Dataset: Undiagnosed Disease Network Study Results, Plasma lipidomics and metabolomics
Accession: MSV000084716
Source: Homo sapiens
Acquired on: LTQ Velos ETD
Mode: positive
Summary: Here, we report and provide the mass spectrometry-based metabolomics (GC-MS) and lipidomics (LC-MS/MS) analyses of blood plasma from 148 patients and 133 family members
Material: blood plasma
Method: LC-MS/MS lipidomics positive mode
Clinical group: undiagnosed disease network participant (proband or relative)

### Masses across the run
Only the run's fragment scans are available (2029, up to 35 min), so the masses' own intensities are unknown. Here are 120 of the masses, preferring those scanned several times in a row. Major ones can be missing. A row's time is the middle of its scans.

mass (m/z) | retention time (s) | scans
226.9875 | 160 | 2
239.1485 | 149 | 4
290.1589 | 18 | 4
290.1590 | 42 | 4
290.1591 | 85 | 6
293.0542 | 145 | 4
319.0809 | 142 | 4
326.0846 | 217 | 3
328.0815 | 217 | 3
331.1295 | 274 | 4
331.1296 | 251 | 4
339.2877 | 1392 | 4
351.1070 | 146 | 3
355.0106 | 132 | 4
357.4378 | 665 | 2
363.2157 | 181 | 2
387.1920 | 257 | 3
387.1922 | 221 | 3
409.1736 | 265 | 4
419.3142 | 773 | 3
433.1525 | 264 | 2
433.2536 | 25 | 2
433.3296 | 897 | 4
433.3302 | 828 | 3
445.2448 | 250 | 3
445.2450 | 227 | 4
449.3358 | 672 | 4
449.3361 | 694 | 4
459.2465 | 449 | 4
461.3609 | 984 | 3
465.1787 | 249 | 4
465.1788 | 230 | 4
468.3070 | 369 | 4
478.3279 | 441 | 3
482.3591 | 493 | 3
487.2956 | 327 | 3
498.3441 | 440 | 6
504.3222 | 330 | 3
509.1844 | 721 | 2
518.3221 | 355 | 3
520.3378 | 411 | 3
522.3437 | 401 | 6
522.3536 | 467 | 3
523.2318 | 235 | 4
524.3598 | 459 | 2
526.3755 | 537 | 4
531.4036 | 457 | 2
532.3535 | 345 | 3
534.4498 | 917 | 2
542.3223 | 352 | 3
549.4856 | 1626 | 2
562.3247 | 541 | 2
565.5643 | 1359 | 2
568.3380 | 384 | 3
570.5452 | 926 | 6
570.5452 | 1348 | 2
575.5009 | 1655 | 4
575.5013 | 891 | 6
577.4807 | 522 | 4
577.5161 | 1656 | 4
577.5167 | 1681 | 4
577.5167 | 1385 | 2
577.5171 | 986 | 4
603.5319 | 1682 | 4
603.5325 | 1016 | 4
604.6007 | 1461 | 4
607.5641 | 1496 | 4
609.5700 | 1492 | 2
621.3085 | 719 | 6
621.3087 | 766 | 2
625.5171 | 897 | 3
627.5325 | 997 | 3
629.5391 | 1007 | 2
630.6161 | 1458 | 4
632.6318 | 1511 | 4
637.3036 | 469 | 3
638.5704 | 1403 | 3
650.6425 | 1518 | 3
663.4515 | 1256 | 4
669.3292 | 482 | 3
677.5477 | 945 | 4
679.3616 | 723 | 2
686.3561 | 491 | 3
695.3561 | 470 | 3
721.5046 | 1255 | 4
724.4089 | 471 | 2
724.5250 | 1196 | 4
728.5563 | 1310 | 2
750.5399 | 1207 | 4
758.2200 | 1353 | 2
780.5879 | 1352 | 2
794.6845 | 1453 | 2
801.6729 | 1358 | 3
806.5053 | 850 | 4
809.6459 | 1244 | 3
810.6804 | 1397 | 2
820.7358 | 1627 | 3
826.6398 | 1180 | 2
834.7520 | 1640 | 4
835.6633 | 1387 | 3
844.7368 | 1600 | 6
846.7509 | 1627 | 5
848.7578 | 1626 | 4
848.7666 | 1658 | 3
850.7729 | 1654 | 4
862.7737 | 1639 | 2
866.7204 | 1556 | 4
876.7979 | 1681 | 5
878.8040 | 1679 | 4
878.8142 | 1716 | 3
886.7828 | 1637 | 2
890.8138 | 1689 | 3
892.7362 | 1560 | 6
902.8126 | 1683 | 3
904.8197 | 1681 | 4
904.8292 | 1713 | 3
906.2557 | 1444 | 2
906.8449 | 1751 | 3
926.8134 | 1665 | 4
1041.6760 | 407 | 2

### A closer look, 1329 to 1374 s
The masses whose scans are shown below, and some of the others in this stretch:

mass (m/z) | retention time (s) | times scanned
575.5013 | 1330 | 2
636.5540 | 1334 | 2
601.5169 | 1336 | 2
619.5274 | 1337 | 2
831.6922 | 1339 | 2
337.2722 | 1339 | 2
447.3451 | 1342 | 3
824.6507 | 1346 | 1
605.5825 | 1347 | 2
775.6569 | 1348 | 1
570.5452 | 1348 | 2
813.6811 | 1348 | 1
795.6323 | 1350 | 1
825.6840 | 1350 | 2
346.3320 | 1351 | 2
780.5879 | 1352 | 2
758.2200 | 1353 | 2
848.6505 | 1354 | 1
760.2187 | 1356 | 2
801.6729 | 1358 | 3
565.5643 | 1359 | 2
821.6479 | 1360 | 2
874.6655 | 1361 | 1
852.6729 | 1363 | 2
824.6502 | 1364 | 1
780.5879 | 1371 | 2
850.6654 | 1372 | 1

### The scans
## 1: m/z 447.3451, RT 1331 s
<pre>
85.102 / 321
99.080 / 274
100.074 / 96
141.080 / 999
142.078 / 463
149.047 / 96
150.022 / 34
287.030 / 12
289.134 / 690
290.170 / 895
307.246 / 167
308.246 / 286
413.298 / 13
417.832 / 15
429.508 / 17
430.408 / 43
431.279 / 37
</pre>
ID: Ion formula probably C28H47O4+. Much of the strong signal is not assigned to this ion.

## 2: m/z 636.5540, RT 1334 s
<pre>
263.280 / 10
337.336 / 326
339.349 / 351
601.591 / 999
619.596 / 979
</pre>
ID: Likely inorganic or metal-containing ion. Estimated probability 0.80.

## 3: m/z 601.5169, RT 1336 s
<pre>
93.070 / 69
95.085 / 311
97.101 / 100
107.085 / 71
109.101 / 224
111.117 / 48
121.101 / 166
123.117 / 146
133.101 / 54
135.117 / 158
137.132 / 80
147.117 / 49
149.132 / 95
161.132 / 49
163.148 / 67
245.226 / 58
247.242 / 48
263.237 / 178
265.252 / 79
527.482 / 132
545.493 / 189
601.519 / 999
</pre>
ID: Ion formula probably C39H69O4+. Estimated probability 0.85.
Assigned peaks:
- 601.519: C39H69O4+ precursor
- 545.493: C36H65O3+ (C3H4O lost)
- 527.482: C36H63O2+ (C3H6O2 lost)
- 265.252: C18H33O+
- 263.237: C18H31O+
- 247.242: C18H31+
- 245.226: C18H29+
- 163.148: C12H19+
- 161.132: C12H17+
- 149.132: C11H17+
- 147.117: C11H15+
- 137.132: C10H17+
- 135.117: C10H15+
- 133.101: C10H13+
- 123.117: C9H15+
- 121.101: C9H13+
- 111.117: C8H15+
- 109.101: C8H13+
- 107.085: C8H11+
- 97.101: C7H13+
- 95.085: C7H11+
- 93.070: C7H9+

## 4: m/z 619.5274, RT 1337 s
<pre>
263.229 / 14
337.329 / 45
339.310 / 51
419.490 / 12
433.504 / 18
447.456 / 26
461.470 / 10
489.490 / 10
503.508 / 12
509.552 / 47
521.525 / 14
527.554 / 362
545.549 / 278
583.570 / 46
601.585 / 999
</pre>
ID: Likely inorganic or metal-containing ion. Estimated probability 0.80.

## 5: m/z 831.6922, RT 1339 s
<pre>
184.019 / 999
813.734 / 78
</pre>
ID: Ion formula probably C47H96N2O7P+. A better scan would help confirm this.

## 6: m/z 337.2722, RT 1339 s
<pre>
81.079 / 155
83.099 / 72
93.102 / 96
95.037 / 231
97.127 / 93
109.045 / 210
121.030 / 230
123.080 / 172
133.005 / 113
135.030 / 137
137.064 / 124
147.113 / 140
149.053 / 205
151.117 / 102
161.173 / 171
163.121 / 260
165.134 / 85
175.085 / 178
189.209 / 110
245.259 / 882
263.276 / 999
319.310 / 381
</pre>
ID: Ion formula probably C21H37O3+. Much of the strong signal is not assigned to this ion.

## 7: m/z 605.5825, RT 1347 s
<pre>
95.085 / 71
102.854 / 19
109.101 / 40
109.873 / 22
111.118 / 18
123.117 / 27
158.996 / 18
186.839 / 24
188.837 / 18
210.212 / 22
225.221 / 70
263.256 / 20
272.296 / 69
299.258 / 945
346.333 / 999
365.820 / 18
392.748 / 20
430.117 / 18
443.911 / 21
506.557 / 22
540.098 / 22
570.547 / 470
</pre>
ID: Losses from the precursor: H2O + NH3 to 570.547. Small ions: 95.085 C7H11+. Formula: undetermined. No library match.

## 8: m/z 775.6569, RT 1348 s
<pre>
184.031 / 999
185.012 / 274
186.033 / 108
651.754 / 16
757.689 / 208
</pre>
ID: Tentatively the lipid PE-Cer 42:1;O2 (C44H89N2O6P, [M+H]+). What was isolated is the M+2 isotope of that ion. Estimated probability 0.51.

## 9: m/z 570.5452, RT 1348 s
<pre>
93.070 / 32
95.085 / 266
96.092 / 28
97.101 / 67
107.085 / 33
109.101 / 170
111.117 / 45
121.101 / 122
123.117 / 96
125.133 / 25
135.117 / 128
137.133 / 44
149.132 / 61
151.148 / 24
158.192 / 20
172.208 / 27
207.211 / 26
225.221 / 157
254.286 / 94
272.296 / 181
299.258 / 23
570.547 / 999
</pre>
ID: Small ions: 151.148 C11H19+, 149.132 C11H17+, 137.133 C10H17+, 135.117 C10H15+, 125.133 C9H17+, 123.117 C9H15+, 121.101 C9H13+, 111.117 C8H15+, 109.101 C8H13+, 107.085 C8H11+, 97.101 C7H13+, 95.085 C7H11+, 93.070 C7H9+. Formula: undetermined. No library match.

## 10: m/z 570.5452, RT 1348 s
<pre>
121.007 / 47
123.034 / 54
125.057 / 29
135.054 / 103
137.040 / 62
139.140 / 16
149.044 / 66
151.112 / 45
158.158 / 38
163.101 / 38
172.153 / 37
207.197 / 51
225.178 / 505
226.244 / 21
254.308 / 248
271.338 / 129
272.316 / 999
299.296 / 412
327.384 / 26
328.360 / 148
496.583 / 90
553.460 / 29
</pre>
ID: Ion formula probably C35H72NO4+. A better scan would help confirm this.

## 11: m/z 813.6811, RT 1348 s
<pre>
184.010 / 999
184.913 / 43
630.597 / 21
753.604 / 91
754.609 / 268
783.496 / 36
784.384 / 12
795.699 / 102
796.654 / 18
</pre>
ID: Composition C47H94N2O6P+; not identified further. A better scan would help confirm this.

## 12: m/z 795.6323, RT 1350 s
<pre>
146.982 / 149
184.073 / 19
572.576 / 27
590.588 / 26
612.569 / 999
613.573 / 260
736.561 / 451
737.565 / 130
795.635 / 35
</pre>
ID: Ion C44H89N2NaO6P+, likely [M+Na]+ of C44H89N2O6P; structure open. Estimated probability 0.78. Class: Sphingolipids.
Assigned peaks:
- 795.635: C44H89N2NaO6P+ precursor
- 736.561: C41H80NNaO6P+ (C3H9N lost)
- 146.982: C2H5NaO4P+

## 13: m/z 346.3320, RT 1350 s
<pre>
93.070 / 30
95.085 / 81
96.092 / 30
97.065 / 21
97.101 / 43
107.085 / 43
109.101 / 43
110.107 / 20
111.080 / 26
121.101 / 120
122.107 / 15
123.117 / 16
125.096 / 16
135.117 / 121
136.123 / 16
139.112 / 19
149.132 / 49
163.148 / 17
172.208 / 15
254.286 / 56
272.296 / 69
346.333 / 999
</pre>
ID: Small ions: 139.112 C9H15O+, 135.117 C10H15+, 125.096 C8H13O+, 123.117 C9H15+, 121.101 C9H13+, 111.080 C7H11O+, 109.101 C8H13+, 107.085 C8H11+, 97.101 C7H13+, 97.065 C6H9O+, 95.085 C7H11+, 93.070 C7H9+. Formula: undetermined. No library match.

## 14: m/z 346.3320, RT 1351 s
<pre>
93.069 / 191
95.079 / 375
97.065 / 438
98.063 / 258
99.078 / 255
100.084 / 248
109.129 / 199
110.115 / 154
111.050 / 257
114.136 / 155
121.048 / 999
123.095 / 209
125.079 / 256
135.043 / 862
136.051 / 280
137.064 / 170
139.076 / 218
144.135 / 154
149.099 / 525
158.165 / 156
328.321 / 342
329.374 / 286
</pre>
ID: Small ions: 97.065 C6H9O+. Formula: undetermined. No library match.

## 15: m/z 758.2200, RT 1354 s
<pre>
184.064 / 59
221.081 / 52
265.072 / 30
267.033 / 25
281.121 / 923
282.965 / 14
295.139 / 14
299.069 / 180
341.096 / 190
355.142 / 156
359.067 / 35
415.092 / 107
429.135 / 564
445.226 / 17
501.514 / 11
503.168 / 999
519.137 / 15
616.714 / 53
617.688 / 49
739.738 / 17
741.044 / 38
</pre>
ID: Likely siloxane background ion. A better scan would help confirm this. Estimated probability 0.93.

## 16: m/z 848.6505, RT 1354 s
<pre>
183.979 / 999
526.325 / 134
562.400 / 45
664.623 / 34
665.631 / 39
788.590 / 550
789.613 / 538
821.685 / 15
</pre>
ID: Ion C50H91NO7P+, likely [M+H]+ of C50H90NO7P; structure open. A better scan would help confirm this. Estimated probability 0.76.
Assigned peaks:
- 789.613: C48H86O6P+ (C2H5NO lost)
- 562.400: C33H57NO4P+

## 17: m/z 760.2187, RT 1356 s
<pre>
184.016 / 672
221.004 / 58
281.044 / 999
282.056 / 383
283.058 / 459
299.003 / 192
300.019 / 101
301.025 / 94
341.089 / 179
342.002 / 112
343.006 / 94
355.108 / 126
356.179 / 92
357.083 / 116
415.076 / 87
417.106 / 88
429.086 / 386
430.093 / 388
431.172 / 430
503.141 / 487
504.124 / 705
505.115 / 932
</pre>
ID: Likely siloxane background ion. A better scan would help confirm this. Estimated probability 0.93.

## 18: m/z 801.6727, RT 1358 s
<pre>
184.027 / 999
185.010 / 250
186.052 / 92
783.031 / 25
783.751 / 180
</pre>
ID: Ion formula probably C46H92N2O6P+. What was isolated is the M+2 isotope of that ion.

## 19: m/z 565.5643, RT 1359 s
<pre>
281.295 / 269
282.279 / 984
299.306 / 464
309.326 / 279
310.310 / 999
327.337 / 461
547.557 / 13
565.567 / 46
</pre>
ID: [M+H]+ of C36H72N2O2; probably N-[2-(hexadecanoylamino)ethyl]octadecanamide, CCCCCCCCCCCCCCCCCC(=O)NCCNC(=O)CCCCCCCCCCCCCCC or a near isomer. Estimated probability 0.73. Class: Fatty Acyls.
Assigned peaks:
- 565.567: C36H73N2O2+ precursor
- 327.337: C20H43N2O+
- 310.310: C20H40NO+
- 309.326: C20H41N2+
- 299.306: C18H39N2O+
- 282.279: C18H36NO+
- 281.295: C18H37N2+

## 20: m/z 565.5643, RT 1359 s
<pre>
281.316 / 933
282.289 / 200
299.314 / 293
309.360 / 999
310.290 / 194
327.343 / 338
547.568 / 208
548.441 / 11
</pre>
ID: Composition C36H73N2O2+; not identified further. A better scan would help confirm this. Much of the strong signal is not assigned to this ion.

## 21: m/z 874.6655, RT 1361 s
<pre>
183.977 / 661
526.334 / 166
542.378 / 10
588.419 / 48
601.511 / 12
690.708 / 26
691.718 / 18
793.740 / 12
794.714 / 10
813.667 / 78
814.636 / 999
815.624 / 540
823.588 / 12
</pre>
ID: Ion formula probably C52H93NO7P+. A better scan would help confirm this.

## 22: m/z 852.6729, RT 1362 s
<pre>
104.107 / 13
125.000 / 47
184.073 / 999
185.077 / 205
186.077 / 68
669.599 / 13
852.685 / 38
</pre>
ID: Probably PC O-42:5, C50H92NO7P, as [M+H]+. What was isolated is the M+2 isotope of that ion. Estimated probability 0.73.

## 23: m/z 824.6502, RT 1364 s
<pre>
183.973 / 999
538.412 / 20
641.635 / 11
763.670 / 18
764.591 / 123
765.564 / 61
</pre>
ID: Ion formula probably C48H91NO7P+. Much of the strong signal is not assigned to this ion.

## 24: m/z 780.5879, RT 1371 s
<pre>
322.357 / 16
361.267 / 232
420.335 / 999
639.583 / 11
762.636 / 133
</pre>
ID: Ion formula probably C45H83NO7P+. A better scan would help confirm this. Estimated probability 0.71.

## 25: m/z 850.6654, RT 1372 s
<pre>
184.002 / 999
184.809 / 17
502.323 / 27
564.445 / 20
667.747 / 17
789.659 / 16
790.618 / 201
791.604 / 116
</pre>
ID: Ion formula probably C50H93NO7P+. A better scan would help confirm this.

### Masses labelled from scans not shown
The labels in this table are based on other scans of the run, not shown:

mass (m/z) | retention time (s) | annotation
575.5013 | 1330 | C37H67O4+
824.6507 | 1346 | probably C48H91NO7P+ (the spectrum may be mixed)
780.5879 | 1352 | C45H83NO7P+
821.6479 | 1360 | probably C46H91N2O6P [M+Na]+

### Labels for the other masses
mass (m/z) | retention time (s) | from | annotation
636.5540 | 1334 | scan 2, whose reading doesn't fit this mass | unknown
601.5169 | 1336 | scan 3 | tentatively C39H69O4+
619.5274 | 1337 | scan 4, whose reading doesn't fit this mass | unknown
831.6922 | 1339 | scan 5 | tentatively C47H96N2O7P+
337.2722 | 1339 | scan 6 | tentatively C21H37O3+ (the spectrum may be mixed)
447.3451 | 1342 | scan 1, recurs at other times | tentatively C28H47O4+ (the spectrum may be mixed) (perhaps background, or a peak's tail)
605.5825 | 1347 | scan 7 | unknown
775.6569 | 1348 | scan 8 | perhaps an isotope peak of C44H90N2O6P+
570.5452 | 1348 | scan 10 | tentatively C35H72NO4+
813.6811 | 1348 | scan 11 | probably C47H94N2O6P+
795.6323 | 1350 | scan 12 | probably C44H89N2O6P [M+Na]+
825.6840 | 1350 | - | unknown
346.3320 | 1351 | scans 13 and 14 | unknown
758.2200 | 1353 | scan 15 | probably a siloxane background ion
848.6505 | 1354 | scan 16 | probably C50H90NO7P [M+H]+
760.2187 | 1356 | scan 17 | probably a siloxane background ion
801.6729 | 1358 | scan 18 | perhaps an isotope peak of C46H92N2O6P+
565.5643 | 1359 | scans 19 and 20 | likely N-[2-(hexadecanoylamino)ethyl]octadecanamide or an isomer, C36H72N2O2 [M+H]+, usually a lab contaminant
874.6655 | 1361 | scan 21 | tentatively C52H93NO7P+
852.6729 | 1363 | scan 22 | perhaps an isotope peak of C50H93NO7P+
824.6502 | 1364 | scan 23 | tentatively C48H91NO7P+ (the spectrum may be mixed)
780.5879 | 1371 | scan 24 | tentatively C45H83NO7P+
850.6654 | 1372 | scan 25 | tentatively C50H93NO7P+